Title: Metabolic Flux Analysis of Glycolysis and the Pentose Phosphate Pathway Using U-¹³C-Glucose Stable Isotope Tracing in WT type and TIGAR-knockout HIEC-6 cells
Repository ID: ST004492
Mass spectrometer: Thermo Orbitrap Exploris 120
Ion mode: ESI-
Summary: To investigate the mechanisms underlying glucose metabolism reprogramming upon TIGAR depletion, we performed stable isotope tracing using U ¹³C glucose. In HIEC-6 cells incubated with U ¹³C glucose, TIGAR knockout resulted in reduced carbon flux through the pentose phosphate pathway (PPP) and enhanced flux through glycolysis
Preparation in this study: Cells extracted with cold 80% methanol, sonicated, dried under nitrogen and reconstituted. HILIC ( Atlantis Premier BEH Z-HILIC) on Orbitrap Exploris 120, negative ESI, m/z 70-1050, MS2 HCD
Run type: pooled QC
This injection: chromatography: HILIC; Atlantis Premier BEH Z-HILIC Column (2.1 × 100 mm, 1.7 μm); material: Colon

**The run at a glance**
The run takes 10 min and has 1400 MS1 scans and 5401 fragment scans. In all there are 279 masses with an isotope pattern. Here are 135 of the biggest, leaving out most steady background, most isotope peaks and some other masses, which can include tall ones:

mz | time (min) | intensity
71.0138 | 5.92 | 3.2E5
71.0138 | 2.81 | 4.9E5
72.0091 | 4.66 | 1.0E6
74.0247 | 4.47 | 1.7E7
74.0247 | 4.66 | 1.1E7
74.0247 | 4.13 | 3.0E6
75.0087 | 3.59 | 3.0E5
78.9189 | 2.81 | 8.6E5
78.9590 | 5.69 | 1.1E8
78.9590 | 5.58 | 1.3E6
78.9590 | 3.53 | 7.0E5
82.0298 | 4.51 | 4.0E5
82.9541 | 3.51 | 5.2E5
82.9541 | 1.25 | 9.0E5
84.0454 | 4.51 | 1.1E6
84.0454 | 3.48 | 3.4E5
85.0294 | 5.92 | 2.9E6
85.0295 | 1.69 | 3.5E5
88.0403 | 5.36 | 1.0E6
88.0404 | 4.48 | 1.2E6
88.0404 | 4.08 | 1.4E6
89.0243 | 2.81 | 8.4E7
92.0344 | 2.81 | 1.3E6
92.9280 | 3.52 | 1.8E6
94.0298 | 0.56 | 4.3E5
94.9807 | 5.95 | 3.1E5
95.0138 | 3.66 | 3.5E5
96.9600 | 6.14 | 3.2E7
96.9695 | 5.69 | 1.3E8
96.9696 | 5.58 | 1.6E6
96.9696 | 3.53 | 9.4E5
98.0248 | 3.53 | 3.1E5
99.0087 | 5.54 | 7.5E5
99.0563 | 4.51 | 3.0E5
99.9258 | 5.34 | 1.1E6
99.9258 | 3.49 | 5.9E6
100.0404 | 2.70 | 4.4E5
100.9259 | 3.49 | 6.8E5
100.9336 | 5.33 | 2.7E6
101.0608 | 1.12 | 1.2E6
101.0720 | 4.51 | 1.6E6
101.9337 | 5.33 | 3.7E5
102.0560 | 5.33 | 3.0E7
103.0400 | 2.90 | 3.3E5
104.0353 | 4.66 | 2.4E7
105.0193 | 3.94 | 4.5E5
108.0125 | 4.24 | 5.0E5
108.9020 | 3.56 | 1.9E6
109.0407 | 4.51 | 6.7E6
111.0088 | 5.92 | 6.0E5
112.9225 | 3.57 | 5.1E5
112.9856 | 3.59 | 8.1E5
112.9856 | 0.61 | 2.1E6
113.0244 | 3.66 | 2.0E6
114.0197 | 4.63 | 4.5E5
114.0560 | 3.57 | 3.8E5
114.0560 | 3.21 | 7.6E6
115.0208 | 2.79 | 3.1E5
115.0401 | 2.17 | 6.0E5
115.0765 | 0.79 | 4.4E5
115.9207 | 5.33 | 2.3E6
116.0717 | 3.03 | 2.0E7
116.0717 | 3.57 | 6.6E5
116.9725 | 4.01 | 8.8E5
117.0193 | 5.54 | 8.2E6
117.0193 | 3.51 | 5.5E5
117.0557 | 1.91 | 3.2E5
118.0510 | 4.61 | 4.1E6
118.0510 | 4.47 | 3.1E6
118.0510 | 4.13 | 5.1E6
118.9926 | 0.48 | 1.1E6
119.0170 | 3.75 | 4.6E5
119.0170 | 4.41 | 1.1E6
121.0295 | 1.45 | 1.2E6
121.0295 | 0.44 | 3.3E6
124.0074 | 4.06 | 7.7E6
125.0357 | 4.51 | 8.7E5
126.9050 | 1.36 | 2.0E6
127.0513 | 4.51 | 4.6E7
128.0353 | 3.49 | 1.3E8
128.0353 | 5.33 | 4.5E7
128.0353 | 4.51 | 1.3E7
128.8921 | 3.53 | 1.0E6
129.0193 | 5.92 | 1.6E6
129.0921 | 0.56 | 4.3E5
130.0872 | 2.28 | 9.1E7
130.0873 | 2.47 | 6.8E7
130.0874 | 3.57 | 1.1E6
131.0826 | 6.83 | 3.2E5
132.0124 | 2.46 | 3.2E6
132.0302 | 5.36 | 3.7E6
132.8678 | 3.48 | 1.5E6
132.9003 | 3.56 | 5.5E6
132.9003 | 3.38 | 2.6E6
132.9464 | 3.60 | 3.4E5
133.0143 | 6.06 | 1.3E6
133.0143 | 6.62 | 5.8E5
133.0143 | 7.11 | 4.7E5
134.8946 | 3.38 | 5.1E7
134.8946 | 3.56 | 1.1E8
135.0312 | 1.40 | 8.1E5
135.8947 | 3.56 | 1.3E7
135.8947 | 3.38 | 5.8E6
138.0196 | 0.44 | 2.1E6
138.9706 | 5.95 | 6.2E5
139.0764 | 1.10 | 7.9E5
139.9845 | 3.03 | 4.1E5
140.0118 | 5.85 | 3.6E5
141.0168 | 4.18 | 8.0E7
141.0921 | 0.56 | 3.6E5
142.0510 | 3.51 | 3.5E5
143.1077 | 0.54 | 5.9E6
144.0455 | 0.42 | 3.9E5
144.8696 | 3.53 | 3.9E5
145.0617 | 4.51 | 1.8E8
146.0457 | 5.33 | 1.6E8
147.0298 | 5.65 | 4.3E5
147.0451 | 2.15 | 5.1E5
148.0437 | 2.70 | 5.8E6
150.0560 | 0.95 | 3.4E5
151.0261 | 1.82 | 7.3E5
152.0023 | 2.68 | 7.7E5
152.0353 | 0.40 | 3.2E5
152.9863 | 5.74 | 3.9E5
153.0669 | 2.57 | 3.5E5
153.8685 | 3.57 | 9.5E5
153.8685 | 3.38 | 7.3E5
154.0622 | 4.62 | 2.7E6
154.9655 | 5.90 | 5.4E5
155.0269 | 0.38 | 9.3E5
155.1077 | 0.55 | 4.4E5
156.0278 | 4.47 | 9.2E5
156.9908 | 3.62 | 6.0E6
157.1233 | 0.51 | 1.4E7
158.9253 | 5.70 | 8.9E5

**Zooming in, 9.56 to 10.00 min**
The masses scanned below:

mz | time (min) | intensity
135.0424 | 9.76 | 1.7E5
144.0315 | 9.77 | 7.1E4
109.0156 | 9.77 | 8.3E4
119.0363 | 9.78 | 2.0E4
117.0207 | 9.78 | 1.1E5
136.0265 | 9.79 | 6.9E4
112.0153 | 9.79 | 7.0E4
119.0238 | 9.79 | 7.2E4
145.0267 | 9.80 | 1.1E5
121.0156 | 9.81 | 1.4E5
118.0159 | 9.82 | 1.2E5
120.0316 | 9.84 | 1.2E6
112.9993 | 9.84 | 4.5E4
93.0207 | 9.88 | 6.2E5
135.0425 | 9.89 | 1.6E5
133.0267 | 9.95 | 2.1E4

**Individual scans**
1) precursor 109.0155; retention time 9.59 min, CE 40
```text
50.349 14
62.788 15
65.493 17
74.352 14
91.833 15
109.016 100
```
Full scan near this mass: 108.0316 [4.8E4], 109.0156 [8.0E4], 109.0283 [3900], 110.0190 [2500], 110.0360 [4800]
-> Tentative composition C3HN4O-. This scan alone may not settle the call.

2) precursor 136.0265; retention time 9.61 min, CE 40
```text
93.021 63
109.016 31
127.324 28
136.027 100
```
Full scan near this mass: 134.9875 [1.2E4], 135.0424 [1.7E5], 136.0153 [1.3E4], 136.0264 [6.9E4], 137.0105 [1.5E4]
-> Likely formula C4H3N5O ([M-H]-, ion C4H2N5O-). This scan alone may not settle the call.

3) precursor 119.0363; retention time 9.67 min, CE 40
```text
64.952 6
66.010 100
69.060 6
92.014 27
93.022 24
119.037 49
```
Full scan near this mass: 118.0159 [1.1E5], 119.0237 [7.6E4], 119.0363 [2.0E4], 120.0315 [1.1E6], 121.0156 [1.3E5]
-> No formula scored well. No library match. The spectrum may be mixed.

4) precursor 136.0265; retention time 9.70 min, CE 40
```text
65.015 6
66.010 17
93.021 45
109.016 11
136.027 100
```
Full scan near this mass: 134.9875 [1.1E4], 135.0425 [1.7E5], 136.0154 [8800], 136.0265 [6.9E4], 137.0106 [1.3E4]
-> Likely formula C4H3N5O ([M-H]-, ion C4H2N5O-).
Peak formulas, by exact mass: 65.015 C3HN2- (loss of CHN3O) | 136.027 precursor

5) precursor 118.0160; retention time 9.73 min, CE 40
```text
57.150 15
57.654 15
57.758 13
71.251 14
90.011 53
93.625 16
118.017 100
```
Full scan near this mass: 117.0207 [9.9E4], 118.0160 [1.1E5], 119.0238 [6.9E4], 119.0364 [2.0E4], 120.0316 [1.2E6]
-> The ion is C4N5-. This scan alone may not settle the call.

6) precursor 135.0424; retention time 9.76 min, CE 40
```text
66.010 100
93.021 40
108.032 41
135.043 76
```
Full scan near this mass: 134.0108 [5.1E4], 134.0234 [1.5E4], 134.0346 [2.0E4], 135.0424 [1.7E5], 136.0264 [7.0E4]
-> Likely formula C4H4N6 ([M-H]-, ion C4H3N6-).
Possible structures for C4H4N6 [M-H]- (probability): [1,2,4]triazolo[1,5-a][1,3,5]triazin-7-amine, Nc1ncnc2ncnn12, p=0.08 | 4,6-diamino-1,3,5-triazine-2-carbonitrile, N#Cc1nc(N)nc(N)n1, p=0.04 | not listed, p=0.88

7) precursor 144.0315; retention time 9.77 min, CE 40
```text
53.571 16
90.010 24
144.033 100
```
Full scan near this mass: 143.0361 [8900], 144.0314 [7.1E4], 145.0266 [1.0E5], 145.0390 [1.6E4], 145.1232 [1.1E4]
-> The ion is C6H2N5-. This scan alone may not settle the call.
Peak formulas, by exact mass: 90.010 C4N3- (loss of C2H2N2) | 144.033 precursor

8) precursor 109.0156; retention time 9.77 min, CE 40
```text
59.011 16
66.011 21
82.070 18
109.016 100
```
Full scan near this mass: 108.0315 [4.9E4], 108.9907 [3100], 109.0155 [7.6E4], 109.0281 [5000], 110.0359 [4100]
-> Tentative composition C3HN4O-.

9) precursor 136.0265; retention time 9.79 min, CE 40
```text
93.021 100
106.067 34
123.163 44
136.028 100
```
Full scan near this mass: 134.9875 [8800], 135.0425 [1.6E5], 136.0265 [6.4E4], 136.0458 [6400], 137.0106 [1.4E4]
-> Likely formula C4H3N5O ([M-H]-, ion C4H2N5O-).

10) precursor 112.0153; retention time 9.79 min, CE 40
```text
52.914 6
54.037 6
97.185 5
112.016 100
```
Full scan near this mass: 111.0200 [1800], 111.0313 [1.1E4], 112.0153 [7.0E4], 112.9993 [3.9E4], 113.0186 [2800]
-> Tentative composition C3H2N3O2-. This scan alone may not settle the call.

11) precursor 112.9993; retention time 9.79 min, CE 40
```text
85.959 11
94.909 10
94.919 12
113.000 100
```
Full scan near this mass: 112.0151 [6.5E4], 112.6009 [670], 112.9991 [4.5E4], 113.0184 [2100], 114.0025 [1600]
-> Tentative composition C3HN2O3-.

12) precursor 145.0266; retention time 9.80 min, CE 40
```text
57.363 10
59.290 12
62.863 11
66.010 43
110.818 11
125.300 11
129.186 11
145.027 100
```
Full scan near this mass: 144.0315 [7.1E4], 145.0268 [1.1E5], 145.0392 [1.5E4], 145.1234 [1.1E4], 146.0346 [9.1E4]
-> The ion is C5HN6-. This scan alone may not settle the call.

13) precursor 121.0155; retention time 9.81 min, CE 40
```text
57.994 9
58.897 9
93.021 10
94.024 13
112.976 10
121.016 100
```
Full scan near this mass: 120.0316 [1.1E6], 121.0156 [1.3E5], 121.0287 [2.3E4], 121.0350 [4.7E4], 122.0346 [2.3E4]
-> Tentative composition C4HN4O-. This scan alone may not settle the call.

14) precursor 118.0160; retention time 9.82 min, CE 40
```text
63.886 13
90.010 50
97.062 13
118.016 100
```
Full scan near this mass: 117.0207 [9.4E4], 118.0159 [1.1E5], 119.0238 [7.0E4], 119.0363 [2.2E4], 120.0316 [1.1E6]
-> Tentative composition C4N5-.

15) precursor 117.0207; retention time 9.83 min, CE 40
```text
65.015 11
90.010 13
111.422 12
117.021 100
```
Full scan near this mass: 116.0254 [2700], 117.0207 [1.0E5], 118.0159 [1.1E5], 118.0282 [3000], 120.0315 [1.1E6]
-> The ion is C5HN4-.

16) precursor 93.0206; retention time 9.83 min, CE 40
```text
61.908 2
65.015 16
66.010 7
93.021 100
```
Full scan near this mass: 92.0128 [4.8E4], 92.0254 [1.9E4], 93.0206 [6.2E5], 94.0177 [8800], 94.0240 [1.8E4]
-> Likely formula C3H2N4 ([M-H]-, ion C3HN4-).

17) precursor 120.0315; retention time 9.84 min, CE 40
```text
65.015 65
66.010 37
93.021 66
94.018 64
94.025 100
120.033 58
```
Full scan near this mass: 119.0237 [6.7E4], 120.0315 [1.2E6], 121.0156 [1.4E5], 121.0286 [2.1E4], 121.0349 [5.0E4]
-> Likely formula C4H3N5 ([M-H]-, ion C4H2N5-).
Peak formulas, by exact mass: 65.015 C3HN2- (loss of CHN3) | 120.033 precursor

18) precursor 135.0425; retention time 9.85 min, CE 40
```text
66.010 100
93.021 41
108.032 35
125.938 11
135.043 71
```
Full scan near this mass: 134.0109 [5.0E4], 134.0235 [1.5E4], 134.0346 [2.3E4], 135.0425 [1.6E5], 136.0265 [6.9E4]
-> Likely formula C4H4N6 ([M-H]-, ion C4H3N6-).
Possible structures for C4H4N6 [M-H]- (probability): [1,2,4]triazolo[1,5-a][1,3,5]triazin-7-amine, Nc1ncnc2ncnn12, p=0.08 | 4,6-diamino-1,3,5-triazine-2-carbonitrile, N#Cc1nc(N)nc(N)n1, p=0.04 | not listed, p=0.88

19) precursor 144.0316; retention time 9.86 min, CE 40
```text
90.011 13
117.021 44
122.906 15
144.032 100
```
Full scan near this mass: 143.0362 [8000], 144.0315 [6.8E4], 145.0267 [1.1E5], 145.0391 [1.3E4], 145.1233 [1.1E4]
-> The ion is C6H2N5-.
Peak formulas, by exact mass: 90.011 C4N3- (loss of C2H2N2) | 144.032 precursor

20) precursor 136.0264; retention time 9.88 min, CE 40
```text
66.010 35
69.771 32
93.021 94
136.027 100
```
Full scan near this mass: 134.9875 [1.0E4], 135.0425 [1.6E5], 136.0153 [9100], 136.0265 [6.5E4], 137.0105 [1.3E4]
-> Likely formula C4H3N5O ([M-H]-, ion C4H2N5O-).

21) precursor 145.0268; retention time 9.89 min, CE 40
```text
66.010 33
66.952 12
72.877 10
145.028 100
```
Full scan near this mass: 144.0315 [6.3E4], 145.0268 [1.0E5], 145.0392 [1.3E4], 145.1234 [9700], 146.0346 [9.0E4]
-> The ion is C5HN6-. This scan alone may not settle the call.

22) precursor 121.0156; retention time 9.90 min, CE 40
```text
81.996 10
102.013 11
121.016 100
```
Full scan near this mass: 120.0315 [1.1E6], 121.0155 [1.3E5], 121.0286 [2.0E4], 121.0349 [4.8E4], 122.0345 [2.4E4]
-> Tentative composition C4HN4O-. This scan alone may not settle the call.

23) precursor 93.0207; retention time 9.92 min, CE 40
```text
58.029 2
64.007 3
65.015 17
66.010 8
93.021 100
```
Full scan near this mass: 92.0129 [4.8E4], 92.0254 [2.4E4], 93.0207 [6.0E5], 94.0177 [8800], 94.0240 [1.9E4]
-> Likely formula C3H2N4 ([M-H]-, ion C3HN4-).

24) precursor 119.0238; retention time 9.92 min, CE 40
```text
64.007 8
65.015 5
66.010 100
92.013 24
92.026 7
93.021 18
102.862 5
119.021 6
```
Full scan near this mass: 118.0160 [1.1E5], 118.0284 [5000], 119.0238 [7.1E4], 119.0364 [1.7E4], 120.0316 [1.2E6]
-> Losses from the precursor: HCN to 92.013. No formula scored well. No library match.

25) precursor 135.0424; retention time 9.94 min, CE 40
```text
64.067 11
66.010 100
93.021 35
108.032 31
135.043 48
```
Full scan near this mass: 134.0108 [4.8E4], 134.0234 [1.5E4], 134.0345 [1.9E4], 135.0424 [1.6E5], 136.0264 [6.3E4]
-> Likely formula C4H4N6 ([M-H]-, ion C4H3N6-).
Possible structures for C4H4N6 [M-H]- (probability): [1,2,4]triazolo[1,5-a][1,3,5]triazin-7-amine, Nc1ncnc2ncnn12, p=0.08 | 4,6-diamino-1,3,5-triazine-2-carbonitrile, N#Cc1nc(N)nc(N)n1, p=0.04 | not listed, p=0.88

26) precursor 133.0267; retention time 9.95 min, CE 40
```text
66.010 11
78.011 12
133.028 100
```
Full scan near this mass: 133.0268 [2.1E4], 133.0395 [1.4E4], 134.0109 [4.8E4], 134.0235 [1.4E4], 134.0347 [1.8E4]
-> The ion is C4HN6-. May be an in-source fragment.
Peak formulas, by exact mass: 78.011 C3N3- (loss of CHN3) | 133.028 precursor

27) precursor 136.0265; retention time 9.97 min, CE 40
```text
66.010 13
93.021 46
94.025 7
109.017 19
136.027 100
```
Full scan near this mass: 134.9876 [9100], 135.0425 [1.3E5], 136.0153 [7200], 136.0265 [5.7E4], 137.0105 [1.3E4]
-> Likely formula C4H3N5O ([M-H]-, ion C4H2N5O-).

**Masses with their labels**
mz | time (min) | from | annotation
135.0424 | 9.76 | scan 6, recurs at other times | probably C4H4N6 [M-H]- (perhaps background, or a peak's tail)
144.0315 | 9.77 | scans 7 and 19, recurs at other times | probably C6H2N5- (perhaps background, or a peak's tail)
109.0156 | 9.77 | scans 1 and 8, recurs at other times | tentatively C3HN4O- (perhaps background, or a peak's tail)
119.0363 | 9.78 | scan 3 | unknown
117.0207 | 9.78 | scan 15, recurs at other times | probably C5HN4- (perhaps background, or a peak's tail)
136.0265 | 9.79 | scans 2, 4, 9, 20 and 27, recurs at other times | probably C4H3N5O [M-H]- (perhaps background, or a peak's tail)
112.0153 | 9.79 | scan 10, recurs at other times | tentatively C3H2N3O2- (perhaps background, or a peak's tail)
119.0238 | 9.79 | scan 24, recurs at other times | unknown (perhaps background, or a peak's tail)
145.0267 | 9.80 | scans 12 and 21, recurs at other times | probably C5HN6- (perhaps background, or a peak's tail)
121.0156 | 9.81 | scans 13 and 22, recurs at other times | tentatively C4HN4O- (perhaps background, or a peak's tail)
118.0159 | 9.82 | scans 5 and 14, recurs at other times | probably C4N5- (perhaps background, or a peak's tail)
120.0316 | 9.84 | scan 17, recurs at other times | probably C4H3N5 [M-H]- (perhaps background, or a peak's tail)
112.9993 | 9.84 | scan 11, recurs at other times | tentatively C3HN2O3- (perhaps background, or a peak's tail)
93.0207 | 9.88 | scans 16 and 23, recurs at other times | probably C3H2N4 [M-H]- (perhaps background, or a peak's tail)
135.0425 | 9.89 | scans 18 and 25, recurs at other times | probably C4H4N6 [M-H]- (perhaps background, or a peak's tail)
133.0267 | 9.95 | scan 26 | probably C4HN6-